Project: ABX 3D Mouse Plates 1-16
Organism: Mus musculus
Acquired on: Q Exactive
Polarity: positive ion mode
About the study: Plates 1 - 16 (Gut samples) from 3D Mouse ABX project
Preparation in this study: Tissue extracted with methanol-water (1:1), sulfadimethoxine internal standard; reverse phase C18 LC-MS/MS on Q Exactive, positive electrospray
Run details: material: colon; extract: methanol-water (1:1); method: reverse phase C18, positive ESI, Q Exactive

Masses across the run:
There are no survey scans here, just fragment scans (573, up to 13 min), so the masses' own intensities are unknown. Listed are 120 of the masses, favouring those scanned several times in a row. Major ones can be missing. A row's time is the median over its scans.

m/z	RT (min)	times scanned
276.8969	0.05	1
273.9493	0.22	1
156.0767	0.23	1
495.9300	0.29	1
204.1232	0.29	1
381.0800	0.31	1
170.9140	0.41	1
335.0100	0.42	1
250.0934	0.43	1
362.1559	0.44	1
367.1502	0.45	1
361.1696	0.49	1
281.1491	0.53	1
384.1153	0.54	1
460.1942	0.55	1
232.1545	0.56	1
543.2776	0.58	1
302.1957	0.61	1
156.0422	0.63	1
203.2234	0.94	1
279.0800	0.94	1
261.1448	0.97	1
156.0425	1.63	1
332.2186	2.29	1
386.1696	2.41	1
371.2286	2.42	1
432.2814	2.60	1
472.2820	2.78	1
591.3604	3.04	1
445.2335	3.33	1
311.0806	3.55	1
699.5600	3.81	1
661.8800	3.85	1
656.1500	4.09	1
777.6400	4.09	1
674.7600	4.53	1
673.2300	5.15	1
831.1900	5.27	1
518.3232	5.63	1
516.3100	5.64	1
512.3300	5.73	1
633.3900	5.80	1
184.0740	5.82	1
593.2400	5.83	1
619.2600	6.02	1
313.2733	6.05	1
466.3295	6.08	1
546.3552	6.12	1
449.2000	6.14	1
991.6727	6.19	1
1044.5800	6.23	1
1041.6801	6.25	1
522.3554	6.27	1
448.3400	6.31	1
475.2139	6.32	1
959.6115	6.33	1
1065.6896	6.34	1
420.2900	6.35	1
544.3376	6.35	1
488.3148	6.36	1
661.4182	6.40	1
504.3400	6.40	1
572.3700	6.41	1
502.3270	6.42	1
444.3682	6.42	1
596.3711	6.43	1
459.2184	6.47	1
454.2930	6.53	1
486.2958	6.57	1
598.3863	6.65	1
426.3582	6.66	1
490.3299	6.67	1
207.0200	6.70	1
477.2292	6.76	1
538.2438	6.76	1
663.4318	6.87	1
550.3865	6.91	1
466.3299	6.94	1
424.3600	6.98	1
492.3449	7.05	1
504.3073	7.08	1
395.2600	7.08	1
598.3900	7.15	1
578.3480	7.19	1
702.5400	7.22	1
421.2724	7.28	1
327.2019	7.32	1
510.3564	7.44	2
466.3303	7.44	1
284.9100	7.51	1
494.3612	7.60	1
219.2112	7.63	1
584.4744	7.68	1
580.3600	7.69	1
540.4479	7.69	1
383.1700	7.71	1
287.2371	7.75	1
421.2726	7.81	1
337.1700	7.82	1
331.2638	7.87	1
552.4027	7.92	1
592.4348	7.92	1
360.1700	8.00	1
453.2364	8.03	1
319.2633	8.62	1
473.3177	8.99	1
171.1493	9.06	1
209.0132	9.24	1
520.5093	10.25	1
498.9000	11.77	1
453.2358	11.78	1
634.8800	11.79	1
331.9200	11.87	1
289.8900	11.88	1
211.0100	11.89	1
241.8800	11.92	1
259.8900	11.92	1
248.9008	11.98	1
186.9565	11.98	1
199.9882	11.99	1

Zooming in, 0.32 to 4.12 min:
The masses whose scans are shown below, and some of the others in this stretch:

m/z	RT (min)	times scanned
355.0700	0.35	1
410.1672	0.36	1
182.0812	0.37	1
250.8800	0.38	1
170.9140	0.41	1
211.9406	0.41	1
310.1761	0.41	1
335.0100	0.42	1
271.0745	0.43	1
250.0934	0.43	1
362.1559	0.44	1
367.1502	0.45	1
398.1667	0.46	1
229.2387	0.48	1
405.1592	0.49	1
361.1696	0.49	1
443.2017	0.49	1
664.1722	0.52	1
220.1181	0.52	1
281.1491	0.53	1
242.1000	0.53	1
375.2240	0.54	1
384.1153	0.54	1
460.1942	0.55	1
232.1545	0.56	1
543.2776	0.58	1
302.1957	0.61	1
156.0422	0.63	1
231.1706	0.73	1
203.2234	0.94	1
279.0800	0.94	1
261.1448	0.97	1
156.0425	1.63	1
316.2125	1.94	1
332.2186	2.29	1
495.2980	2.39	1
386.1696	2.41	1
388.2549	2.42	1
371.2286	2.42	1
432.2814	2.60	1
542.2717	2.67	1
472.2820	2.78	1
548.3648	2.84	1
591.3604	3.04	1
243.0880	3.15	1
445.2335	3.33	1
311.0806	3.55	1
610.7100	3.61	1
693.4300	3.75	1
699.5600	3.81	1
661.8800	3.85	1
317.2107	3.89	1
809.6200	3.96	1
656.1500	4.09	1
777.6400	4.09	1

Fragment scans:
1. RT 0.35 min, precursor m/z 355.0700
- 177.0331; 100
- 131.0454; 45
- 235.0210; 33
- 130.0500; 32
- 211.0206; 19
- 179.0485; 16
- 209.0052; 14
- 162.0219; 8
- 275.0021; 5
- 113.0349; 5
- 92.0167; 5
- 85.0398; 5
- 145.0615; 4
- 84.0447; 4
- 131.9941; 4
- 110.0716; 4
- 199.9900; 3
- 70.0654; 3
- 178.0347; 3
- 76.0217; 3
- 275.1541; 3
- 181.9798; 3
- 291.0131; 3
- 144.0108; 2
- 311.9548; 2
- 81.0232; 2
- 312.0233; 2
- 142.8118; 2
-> Fragments with one fitting formula: 130.0500 C5H8NO3+, 113.0349 C4H5N2O2+.

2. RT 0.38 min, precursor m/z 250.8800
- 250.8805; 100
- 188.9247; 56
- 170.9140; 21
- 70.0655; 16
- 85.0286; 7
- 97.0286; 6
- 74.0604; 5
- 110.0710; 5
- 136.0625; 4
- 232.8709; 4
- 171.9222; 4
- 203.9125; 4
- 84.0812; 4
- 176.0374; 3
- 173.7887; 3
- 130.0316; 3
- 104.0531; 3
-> Reads as inorganic or metal-containing ion.

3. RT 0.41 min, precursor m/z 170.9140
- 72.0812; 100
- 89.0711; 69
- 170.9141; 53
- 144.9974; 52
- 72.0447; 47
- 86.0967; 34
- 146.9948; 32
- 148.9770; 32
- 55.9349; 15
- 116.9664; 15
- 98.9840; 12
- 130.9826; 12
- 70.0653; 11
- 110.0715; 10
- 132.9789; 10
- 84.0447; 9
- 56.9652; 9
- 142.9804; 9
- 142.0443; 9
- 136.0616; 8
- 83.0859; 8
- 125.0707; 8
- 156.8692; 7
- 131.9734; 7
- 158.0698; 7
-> No annotation.

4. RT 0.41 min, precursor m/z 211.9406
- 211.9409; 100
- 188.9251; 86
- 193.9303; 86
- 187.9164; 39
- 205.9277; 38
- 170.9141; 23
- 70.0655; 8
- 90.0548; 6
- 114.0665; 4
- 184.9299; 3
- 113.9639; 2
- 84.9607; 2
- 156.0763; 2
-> Reads as inorganic or metal-containing ion.

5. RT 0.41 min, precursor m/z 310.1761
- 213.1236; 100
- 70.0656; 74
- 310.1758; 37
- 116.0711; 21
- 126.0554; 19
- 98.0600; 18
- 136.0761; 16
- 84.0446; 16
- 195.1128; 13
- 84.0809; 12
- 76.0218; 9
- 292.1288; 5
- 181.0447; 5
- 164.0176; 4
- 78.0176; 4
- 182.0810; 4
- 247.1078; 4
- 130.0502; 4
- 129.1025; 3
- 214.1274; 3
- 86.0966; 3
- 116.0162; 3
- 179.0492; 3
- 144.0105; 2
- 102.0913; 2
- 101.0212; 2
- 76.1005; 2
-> [M+H]+ of C15H23N3O4; probably Pro-Pro-Pro, O=C(O)C1CCCN1C(=O)C1CCCN1C(=O)C1CCCN1 or a near isomer. Likely class: Polypeptides.
Fragment ions: 70.0656: C4H8N+ | 84.0446: C4H6NO+ | 84.0809: C5H10N+ | 98.0600: C5H8NO+ | 116.0711: C5H10NO2+ loss of C10H14N2O2 | 126.0554: C6H8NO2+ loss of C9H16N2O2 | 136.0761: C8H10NO+ loss of C7H14N2O3 | 195.1128: C10H15N2O2+ loss of C5H9NO2 | 213.1236: C10H17N2O3+ loss of C5H7NO | 310.1758: C15H24N3O4+ (precursor)

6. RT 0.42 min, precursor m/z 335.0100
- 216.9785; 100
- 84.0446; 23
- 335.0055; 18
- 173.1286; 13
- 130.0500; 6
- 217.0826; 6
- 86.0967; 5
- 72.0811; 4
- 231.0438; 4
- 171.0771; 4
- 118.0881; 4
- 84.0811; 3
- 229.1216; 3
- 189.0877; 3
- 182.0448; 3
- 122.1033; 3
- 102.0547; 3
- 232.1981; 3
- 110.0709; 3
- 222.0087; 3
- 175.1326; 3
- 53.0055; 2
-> Fragments with one fitting formula: 130.0500 C5H8NO3+, 86.0967 C5H12N+, 84.0446 C4H6NO+. Commonly read as 84.0446 (glutamate or glutamine fragment), though other structures fit. Candidate ion formulas, none certain: C11H12ClN2O6S+ 0.13.

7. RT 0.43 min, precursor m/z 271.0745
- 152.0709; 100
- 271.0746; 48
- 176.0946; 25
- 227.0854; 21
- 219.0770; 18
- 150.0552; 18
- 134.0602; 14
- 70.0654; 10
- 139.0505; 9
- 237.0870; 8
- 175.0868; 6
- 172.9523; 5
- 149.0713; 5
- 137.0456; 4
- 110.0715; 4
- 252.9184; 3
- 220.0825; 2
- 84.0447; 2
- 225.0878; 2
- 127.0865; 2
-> [M+H]+ of C11H14N2O4S; best candidate, uncertain: Cc1ncc(CO)c(C2NC(C(=O)O)CS2)c1O.
Fragment ions: 70.0654: C4H8N+ | 134.0602: C8H8NO+ loss of C3H7NO3S | 139.0505: C6H7N2O2+ loss of C5H8O2S | 149.0713: C8H9N2O+ loss of C3H6O3S | 150.0552: C8H8NO2+ loss of C3H7NO2S | 152.0709: C8H10NO2+ loss of C3H5NO2S | 175.0868: C10H11N2O+ loss of CH4O3S | 176.0946: C10H12N2O+• | 219.0770: C11H11N2O3+ | 227.0854: C10H15N2O2S+ loss of CO2 | 237.0870: C11H13N2O4+ loss of H2S | 271.0746: C11H15N2O4S+ (precursor)
Chance of each structure for C11H14N2O4S [M+H]+: Cc1ncc(CO)c(C2NC(C(=O)O)CS2)c1O (54%) | Cc1ncc(CO)c(C=NC(CS)C(=O)O)c1O (in silico) (7%) | something else (39%)

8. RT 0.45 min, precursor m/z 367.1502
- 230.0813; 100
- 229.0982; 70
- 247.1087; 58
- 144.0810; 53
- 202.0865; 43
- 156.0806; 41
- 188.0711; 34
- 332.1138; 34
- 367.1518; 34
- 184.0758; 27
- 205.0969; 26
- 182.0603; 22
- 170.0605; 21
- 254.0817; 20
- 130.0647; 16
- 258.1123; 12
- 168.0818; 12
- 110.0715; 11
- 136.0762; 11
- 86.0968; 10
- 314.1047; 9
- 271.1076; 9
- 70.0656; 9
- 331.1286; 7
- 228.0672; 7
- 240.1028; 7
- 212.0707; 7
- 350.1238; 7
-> [M+H]+ of C17H22N2O7; probably 1-beta-D-Glucopyranosyl-L-tryptophan, NC(Cc1cn(C2OC(CO)C(O)C(O)C2O)c2ccccc12)C(=O)O or a near isomer.
Fragment ions: 70.0656: C4H8N+ | 86.0968: C5H12N+ | 130.0647: C9H8N+ | 136.0762: C8H10NO+ | 144.0810: C10H10N+ | 156.0806: C11H10N+ | 168.0818: C12H10N+ loss of C5H13NO7 | 170.0605: C11H8NO+ loss of C6H15NO6 | 182.0603: C12H8NO+ | 184.0758: C12H10NO+ loss of C5H13NO6 | 188.0711: C11H10NO2+ loss of C6H13NO5 | 202.0865: C12H12NO2+ loss of C5H11NO5 | 205.0969: C11H13N2O2+ loss of C6H10O5 | 229.0982: C13H13N2O2+ loss of C4H10O5 | 230.0813: C13H12NO3+ loss of C4H11NO4 | 240.1028: C15H14NO2+ | 247.1087: C13H15N2O3+ loss of C4H8O4 | 254.0817: C15H12NO3+ | 258.1123: C15H16NO3+ loss of C2H7NO4 | 271.1076: C15H15N2O3+ | 331.1286: C17H19N2O5+ loss of 2 H2O | 332.1138: C17H18NO6+ loss of H2O + NH3 | 350.1238: C17H20NO7+ loss of NH3 | 367.1518: C17H23N2O7+ (precursor)

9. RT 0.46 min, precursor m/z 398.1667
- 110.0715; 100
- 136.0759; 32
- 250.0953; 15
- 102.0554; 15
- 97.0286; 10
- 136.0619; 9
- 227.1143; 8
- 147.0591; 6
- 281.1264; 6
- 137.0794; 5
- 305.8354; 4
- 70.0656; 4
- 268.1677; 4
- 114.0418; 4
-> Best ion formula, uncertain: C16H24N5O7+.
Fragment ions: 70.0656: C4H8N+ | 97.0286: C5H5O2+ | 102.0554: C4H8NO2+ | 110.0715: C5H8N3+ | 136.0619: C5H6N5+ | 136.0759: C8H10NO+ | 227.1143: C9H15N4O3+ loss of C7H9NO4 | 250.0953: C12H14N2O4+•

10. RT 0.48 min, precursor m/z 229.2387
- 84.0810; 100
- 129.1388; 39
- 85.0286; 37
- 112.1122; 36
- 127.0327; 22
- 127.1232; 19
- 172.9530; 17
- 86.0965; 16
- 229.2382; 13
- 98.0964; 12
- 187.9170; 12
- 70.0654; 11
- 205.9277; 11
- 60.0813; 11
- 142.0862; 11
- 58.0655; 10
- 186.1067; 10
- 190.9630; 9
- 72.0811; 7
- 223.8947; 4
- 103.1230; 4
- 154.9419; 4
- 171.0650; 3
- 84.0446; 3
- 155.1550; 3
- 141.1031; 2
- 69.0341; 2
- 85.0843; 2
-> Likely formula C12H28N4 ([M+H]+, ion C12H29N4+). Likely class: Organonitrogen compounds.
Fragment ions: 58.0655: C3H8N+ loss of C9H21N3 | 60.0813: C3H10N+ loss of C9H19N3 | 70.0654: C4H8N+ loss of C8H21N3 | 72.0811: C4H10N+ loss of C8H19N3 | 84.0810: C5H10N+ loss of C7H19N3 | 86.0965: C5H12N+ loss of C7H17N3 | 98.0964: C6H12N+ loss of C6H17N3 | 112.1122: C7H14N+ loss of C5H15N3 | 127.1232: C7H15N2+ loss of C5H14N2 | 129.1388: C7H17N2+ loss of C5H12N2 | 229.2382: C12H29N4+ (precursor)
Chance of each structure for C12H28N4 [M+H]+: CC=NCCCNCCCCNCCCN (10%) | 1,4,8,13-tetrazacyclohexadecane, C1CCNCCCNCCNCCCNC1 (7%) | something else (83%)

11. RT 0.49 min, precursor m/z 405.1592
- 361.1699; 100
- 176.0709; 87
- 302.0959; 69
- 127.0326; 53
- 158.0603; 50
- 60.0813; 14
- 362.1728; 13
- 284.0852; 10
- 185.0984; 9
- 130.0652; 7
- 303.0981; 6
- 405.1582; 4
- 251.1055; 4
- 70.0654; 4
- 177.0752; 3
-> Losses from the precursor: CO2 to 361.1699. Candidate ion formulas, none certain: C19H25N4O4S+ 0.61. The first would be C19H24N4O4S as [M+H]+. If C19H25N4O4S+: assigned ions: 361.1699 C18H25N4O2S+, 302.0959 C15H16N3O2S+, 284.0852 C15H14N3OS+, 176.0709 C10H10NO2+, 158.0603 C10H8NO+, 130.0652 C9H8N+, 127.0326 C5H7N2S+, 60.0813 C3H10N+.

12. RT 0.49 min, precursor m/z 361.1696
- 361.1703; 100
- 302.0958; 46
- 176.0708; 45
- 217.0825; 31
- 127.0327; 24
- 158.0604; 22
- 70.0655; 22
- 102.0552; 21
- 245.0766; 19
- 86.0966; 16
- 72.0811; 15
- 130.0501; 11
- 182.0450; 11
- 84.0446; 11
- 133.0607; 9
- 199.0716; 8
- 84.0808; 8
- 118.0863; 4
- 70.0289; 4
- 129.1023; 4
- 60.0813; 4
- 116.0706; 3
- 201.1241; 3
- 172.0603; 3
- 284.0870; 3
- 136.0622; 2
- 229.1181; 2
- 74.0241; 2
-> Losses from the precursor: C3H9N to 302.0958. Fragments with one fitting formula: 136.0622 C5H6N5+, 130.0501 C5H8NO3+, 129.1023 C6H13N2O+, 118.0863 C5H12NO2+, 116.0706 C5H10NO2+, 102.0552 C4H8NO2+, 86.0966 C5H12N+, 84.0808 C5H10N+, 84.0446 C4H6NO+, 72.0811 C4H10N+, 70.0655 C4H8N+, 70.0289 C3H4NO+, 60.0813 C3H10N+. Commonly read as 86.0966 (leucine or isoleucine immonium), 84.0808 (lysine or pipecolate immonium), 84.0446 (glutamate or glutamine fragment), though other structures fit.

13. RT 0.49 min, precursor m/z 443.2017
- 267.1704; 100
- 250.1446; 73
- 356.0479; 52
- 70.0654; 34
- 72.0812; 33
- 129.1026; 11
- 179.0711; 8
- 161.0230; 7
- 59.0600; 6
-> Best ion formula, uncertain: C20H31N2O9+.
Fragment ions: 59.0600: C2H7N2+ | 70.0654: C4H8N+ | 72.0812: C4H10N+ | 129.1026: C6H13N2O+ | 161.0230: C9H5O3+ | 179.0711: C10H11O3+ | 250.1446: C14H20NO3+ loss of C6H11NO6 | 267.1704: C14H23N2O3+ loss of C6H8O6
Chance of each structure for C20H30N2O9 [M+H]+: COc1cc(CCC(=O)NCCCCN)ccc1OC1OC(C(=O)O)C(O)C(O)C1O (in silico) (11%) | something else (89%)

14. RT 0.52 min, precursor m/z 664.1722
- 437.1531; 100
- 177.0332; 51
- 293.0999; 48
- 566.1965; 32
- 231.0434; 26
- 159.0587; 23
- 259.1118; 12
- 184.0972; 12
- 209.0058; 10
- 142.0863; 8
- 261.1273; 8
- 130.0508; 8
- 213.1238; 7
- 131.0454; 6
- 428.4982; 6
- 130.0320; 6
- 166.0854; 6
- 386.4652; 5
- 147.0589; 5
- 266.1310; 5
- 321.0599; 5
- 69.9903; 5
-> Losses from the precursor: H3PO4 to 566.1965. Fragments with one fitting formula: 142.0863 C7H12NO2+.

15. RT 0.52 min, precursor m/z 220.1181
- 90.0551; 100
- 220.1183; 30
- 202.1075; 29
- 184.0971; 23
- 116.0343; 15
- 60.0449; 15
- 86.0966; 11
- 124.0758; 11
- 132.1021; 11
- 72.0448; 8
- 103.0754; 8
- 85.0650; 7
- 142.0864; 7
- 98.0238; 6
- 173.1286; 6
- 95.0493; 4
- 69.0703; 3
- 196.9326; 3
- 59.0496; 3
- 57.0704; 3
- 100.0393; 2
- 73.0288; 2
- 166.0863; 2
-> Level 2: pantothenic acid | C9H17NO5 | [M+H]+ | CC(C)(CO)C(O)C(=O)NCCC(=O)O.
Fragment ions: 57.0704: C4H9+ loss of C5H9NO5 | 59.0496: C3H7O+ loss of C6H11NO4 | 69.0703: C5H9+ loss of C4H9NO5 | 72.0448: C3H6NO+ loss of C6H12O4 | 73.0288: C3H5O2+ loss of C6H13NO3 | 85.0650: C5H9O+ loss of C4H9NO4 | 86.0966: C5H12N+ loss of C4H6O5 | 90.0551: C3H8NO2+ loss of C6H10O3 | 95.0493: C6H7O+ | 98.0238: C4H4NO2+ | 100.0393: C4H6NO2+ loss of C5H12O3 | 103.0754: C5H11O2+ (piece *C(O)C(C)(C)CO) | 116.0343: C4H6NO3+ (piece *C(=O)NCCC(=O)O) | 124.0758: C7H10NO+ | 142.0864: C7H12NO2+ loss of C2H6O3 | 166.0863: C9H12NO2+ loss of 3 H2O | 184.0971: C9H14NO3+ loss of 2 H2O | 202.1075: C9H16NO4+ loss of H2O | 220.1183: C9H18NO5+ (precursor)

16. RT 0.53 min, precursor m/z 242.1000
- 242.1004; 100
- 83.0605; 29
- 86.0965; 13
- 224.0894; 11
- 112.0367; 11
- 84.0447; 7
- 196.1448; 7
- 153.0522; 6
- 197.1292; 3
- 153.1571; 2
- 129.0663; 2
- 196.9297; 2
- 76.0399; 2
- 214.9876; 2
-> Appears at about the same time as scan 15, and the two masses fit one molecule, C9H17NO5, as [M+H]+ there and [M+Na]+ here. Likely pantothenic acid, CC(C)(CO)C(O)C(=O)NCCC(=O)O (C9H17NO5, [M+Na]+).
Fragment ions: 76.0399: C2H6NO2+ loss of C7H11NaO3 | 84.0447: C4H6NO+ loss of C5H11NaO4 | 86.0965: C5H12N+ loss of C4H5NaO5 | 112.0367: C3H7NNaO2+ loss of C6H10O3 | 153.0522: C6H10NaO3+ loss of C3H7NO2 | 224.0894: C9H15NNaO4+ loss of H2O | 242.1004: C9H17NNaO5+ (precursor)
Chance of each structure for C9H17NO5 [M+Na]+: pantothenic acid, CC(C)(CO)C(O)C(=O)NCCC(=O)O (87%) | something else (13%)

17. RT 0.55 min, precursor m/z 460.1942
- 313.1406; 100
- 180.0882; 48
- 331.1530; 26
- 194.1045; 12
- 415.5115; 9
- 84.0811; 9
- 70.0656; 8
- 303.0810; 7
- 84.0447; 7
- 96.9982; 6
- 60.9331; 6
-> Likely 5-methyltetrahydrofolic acid, CN1c2c(nc(N)[nH]c2=O)NCC1CNc1ccc(C(=O)NC(CCC(=O)O)C(=O)O)cc1 (C20H25N7O6, [M+H]+).
Fragment ions: 70.0656: C4H8N+ | 84.0447: C4H6NO+ | 84.0811: C5H10N+ | 180.0882: C7H10N5O+ (piece *C1CNc2nc(N)[nH]c(=O)c2N1C) | 194.1045: C8H12N5O+ (piece *CC1CNc2nc(N)[nH]c(=O)c2N1C) | 331.1530: C15H19N6O3+ loss of C5H7NO3
Chance of each structure for C20H25N7O6 [M+H]+: 5-methyltetrahydrofolic acid, CN1c2c(nc(N)[nH]c2=O)NCC1CNc1ccc(C(=O)NC(CCC(=O)O)C(=O)O)cc1 (72%) | Nc1nc2c(c(=O)[nH]1)NC(CCNc1ccc(C(=O)NC(CCC(=O)O)C(=O)O)cc1)CN2 (6%) | NC1NC(=O)C2=C(NCC3CN(c4ccc(C(=O)NC(CCC(=O)O)C(=O)O)cc4)CN23)N1 (6%) | Cn1c(N)nc(=O)c2c1NCC(CNc1ccc(C(=O)NC(CCC(=O)O)C(=O)O)cc1)N2 (4%) | something else (12%)

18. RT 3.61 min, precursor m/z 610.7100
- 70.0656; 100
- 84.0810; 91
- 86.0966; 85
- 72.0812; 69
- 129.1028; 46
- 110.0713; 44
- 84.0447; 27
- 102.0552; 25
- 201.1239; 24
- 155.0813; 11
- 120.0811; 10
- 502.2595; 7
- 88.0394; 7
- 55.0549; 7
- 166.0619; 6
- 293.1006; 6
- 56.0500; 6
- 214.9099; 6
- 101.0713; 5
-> Fragments with one fitting formula: 129.1028 C6H13N2O+, 120.0811 C8H10N+, 110.0713 C5H8N3+, 102.0552 C4H8NO2+, 101.0713 C4H9N2O+, 88.0394 C3H6NO2+, 86.0966 C5H12N+, 84.0810 C5H10N+, 84.0447 C4H6NO+, 72.0812 C4H10N+, 70.0656 C4H8N+, 56.0500 C3H6N+, 55.0549 C4H7+. Commonly read as 110.0713 (histidine immonium), 86.0966 (leucine or isoleucine immonium), 84.0810 (lysine or pipecolate immonium), though other structures fit.

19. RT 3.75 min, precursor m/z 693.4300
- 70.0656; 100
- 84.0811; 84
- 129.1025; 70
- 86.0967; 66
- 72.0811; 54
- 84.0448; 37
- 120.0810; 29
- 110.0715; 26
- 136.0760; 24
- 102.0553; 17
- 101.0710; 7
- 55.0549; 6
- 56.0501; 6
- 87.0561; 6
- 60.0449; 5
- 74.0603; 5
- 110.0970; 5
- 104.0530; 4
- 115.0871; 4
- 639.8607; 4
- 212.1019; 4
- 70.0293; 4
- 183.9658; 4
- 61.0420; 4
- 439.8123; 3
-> Fragments with one fitting formula: 136.0760 C8H10NO+, 129.1025 C6H13N2O+, 120.0810 C8H10N+, 110.0715 C5H8N3+, 102.0553 C4H8NO2+, 101.0710 C4H9N2O+, 87.0561 C3H7N2O+, 86.0967 C5H12N+, 84.0811 C5H10N+, 84.0448 C4H6NO+, 72.0811 C4H10N+, 70.0656 C4H8N+, 60.0449 C2H6NO+, 56.0501 C3H6N+, 55.0549 C4H7+. Commonly read as 136.0760 (tyrosine immonium), 120.0810 (phenylalanine immonium), 110.0715 (histidine immonium), though other structures fit.

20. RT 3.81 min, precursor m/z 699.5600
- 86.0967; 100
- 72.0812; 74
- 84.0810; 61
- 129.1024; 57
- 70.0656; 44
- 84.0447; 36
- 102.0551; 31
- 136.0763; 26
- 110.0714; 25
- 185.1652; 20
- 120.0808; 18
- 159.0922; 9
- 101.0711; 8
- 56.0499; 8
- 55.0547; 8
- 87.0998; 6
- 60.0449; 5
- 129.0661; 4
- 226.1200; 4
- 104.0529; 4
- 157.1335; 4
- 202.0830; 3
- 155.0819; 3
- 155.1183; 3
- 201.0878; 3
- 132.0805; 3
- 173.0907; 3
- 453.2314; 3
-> Fragments with one fitting formula: 159.0922 C10H11N2+, 136.0763 C8H10NO+, 129.1024 C6H13N2O+, 120.0808 C8H10N+, 110.0714 C5H8N3+, 102.0551 C4H8NO2+, 101.0711 C4H9N2O+, 86.0967 C5H12N+, 84.0810 C5H10N+, 84.0447 C4H6NO+, 72.0812 C4H10N+, 70.0656 C4H8N+, 56.0499 C3H6N+, 55.0547 C4H7+. Commonly read as 136.0763 (tyrosine immonium), 120.0808 (phenylalanine immonium), 110.0714 (histidine immonium), though other structures fit.

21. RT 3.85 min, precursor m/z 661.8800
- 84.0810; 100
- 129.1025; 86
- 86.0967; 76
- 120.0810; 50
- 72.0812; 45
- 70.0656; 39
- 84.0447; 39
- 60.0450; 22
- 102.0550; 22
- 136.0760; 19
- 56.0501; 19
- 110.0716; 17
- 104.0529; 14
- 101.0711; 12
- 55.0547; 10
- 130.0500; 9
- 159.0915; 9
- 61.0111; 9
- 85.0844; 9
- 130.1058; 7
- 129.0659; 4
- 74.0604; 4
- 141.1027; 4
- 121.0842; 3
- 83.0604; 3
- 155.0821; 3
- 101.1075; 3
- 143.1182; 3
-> Fragments with one fitting formula: 159.0915 C10H11N2+, 136.0760 C8H10NO+, 130.0500 C5H8NO3+, 129.1025 C6H13N2O+, 120.0810 C8H10N+, 110.0716 C5H8N3+, 102.0550 C4H8NO2+, 101.0711 C4H9N2O+, 86.0967 C5H12N+, 84.0810 C5H10N+, 84.0447 C4H6NO+, 72.0812 C4H10N+, 70.0656 C4H8N+, 60.0450 C2H6NO+, 56.0501 C3H6N+, 55.0547 C4H7+. Commonly read as 136.0760 (tyrosine immonium), 120.0810 (phenylalanine immonium), 110.0716 (histidine immonium), though other structures fit.

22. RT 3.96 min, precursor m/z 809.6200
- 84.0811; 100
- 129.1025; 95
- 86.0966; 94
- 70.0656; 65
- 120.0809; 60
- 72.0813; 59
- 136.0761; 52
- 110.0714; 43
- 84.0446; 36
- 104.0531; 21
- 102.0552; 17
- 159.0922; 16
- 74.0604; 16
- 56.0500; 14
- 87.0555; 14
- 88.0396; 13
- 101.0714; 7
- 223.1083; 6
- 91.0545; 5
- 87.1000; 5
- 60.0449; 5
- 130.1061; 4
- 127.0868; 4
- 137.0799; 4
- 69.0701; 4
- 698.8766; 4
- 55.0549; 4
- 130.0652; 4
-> Fragments with one fitting formula: 159.0922 C10H11N2+, 136.0761 C8H10NO+, 129.1025 C6H13N2O+, 120.0809 C8H10N+, 110.0714 C5H8N3+, 102.0552 C4H8NO2+, 101.0714 C4H9N2O+, 88.0396 C3H6NO2+, 87.0555 C3H7N2O+, 86.0966 C5H12N+, 84.0811 C5H10N+, 84.0446 C4H6NO+, 74.0604 C3H8NO+, 72.0813 C4H10N+, 70.0656 C4H8N+, 56.0500 C3H6N+. Commonly read as 159.0922 (tryptophan immonium), 136.0761 (tyrosine immonium), 120.0809 (phenylalanine immonium), though other structures fit.

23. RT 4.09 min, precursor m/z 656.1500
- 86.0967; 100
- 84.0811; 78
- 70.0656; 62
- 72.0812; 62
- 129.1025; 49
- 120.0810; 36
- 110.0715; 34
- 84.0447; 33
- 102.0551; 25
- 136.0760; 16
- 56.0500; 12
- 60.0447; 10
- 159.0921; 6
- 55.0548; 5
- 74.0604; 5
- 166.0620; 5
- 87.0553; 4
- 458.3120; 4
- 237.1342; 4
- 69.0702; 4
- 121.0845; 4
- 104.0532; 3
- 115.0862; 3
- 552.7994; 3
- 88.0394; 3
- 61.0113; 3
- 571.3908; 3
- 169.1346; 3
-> Fragments with one fitting formula: 159.0921 C10H11N2+, 136.0760 C8H10NO+, 129.1025 C6H13N2O+, 120.0810 C8H10N+, 110.0715 C5H8N3+, 102.0551 C4H8NO2+, 86.0967 C5H12N+, 84.0811 C5H10N+, 84.0447 C4H6NO+, 72.0812 C4H10N+, 70.0656 C4H8N+, 60.0447 C2H6NO+, 56.0500 C3H6N+, 55.0548 C4H7+. Commonly read as 136.0760 (tyrosine immonium), 120.0810 (phenylalanine immonium), 110.0715 (histidine immonium), though other structures fit.

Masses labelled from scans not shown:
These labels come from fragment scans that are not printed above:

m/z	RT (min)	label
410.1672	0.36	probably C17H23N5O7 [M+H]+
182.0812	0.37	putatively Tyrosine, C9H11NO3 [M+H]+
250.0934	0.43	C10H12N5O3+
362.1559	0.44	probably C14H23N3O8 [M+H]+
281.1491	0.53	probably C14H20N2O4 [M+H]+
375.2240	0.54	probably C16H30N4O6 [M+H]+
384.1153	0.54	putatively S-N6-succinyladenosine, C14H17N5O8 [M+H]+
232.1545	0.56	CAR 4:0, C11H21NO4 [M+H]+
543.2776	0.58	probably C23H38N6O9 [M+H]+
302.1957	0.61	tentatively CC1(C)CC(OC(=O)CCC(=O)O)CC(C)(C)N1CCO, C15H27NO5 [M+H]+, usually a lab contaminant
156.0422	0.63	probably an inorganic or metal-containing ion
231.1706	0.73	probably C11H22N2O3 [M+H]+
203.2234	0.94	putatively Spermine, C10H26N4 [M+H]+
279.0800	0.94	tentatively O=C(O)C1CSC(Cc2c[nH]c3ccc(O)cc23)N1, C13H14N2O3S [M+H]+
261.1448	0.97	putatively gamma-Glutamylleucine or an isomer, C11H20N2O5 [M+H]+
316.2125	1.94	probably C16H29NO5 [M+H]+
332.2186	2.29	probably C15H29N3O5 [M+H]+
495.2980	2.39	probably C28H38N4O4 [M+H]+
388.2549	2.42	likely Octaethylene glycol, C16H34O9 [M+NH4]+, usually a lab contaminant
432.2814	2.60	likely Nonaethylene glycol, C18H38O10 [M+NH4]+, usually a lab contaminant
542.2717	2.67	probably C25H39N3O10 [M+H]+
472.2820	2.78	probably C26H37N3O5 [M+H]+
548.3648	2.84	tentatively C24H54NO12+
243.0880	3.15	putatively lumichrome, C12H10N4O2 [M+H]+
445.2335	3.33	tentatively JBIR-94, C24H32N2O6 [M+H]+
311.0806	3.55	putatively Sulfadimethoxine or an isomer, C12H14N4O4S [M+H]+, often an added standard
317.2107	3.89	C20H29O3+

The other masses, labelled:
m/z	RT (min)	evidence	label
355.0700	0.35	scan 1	unlabelled
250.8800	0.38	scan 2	probably an inorganic or metal-containing ion
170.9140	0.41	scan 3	unlabelled
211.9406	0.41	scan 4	probably an inorganic or metal-containing ion
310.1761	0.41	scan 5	likely Pro-Pro-Pro or an isomer, C15H23N3O4 [M+H]+
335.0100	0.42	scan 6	unlabelled
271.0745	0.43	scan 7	tentatively Cc1ncc(CO)c(C2NC(C(=O)O)CS2)c1O, C11H14N2O4S [M+H]+
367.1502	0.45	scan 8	likely 1-beta-D-Glucopyranosyl-L-tryptophan or an isomer, C17H22N2O7 [M+H]+
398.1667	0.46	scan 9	tentatively C16H24N5O7+
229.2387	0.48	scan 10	probably C12H28N4 [M+H]+
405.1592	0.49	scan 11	unlabelled
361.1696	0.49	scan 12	unlabelled
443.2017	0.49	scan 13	tentatively C20H31N2O9+
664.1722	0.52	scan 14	unlabelled
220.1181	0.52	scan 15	putatively pantothenic acid, C9H17NO5 [M+H]+
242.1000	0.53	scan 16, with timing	probably [M+Na]+ of the molecule that gives 220.1181 (putatively pantothenic acid)
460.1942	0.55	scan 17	likely 5-methyltetrahydrofolic acid, C20H25N7O6 [M+H]+
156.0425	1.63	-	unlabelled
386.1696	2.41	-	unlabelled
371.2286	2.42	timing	probably [M+H]+ of the molecule that gives 388.2549 (likely Octaethylene glycol), usually a lab contaminant
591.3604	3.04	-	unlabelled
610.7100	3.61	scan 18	unlabelled
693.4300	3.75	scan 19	unlabelled
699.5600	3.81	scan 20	unlabelled
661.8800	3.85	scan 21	unlabelled
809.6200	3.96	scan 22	unlabelled
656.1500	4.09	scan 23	unlabelled
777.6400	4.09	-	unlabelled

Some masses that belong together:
- At 0.52 min, 2 masses probably come from one molecule, putatively pantothenic acid (C9H17NO5): 220.1181 [M+H]+ and 242.1000 [M+Na]+.
- At 2.42 min, 2 masses probably come from one molecule, likely Octaethylene glycol (C16H34O9), usually a lab contaminant: 388.2549 [M+NH4]+ and 371.2286 [M+H]+.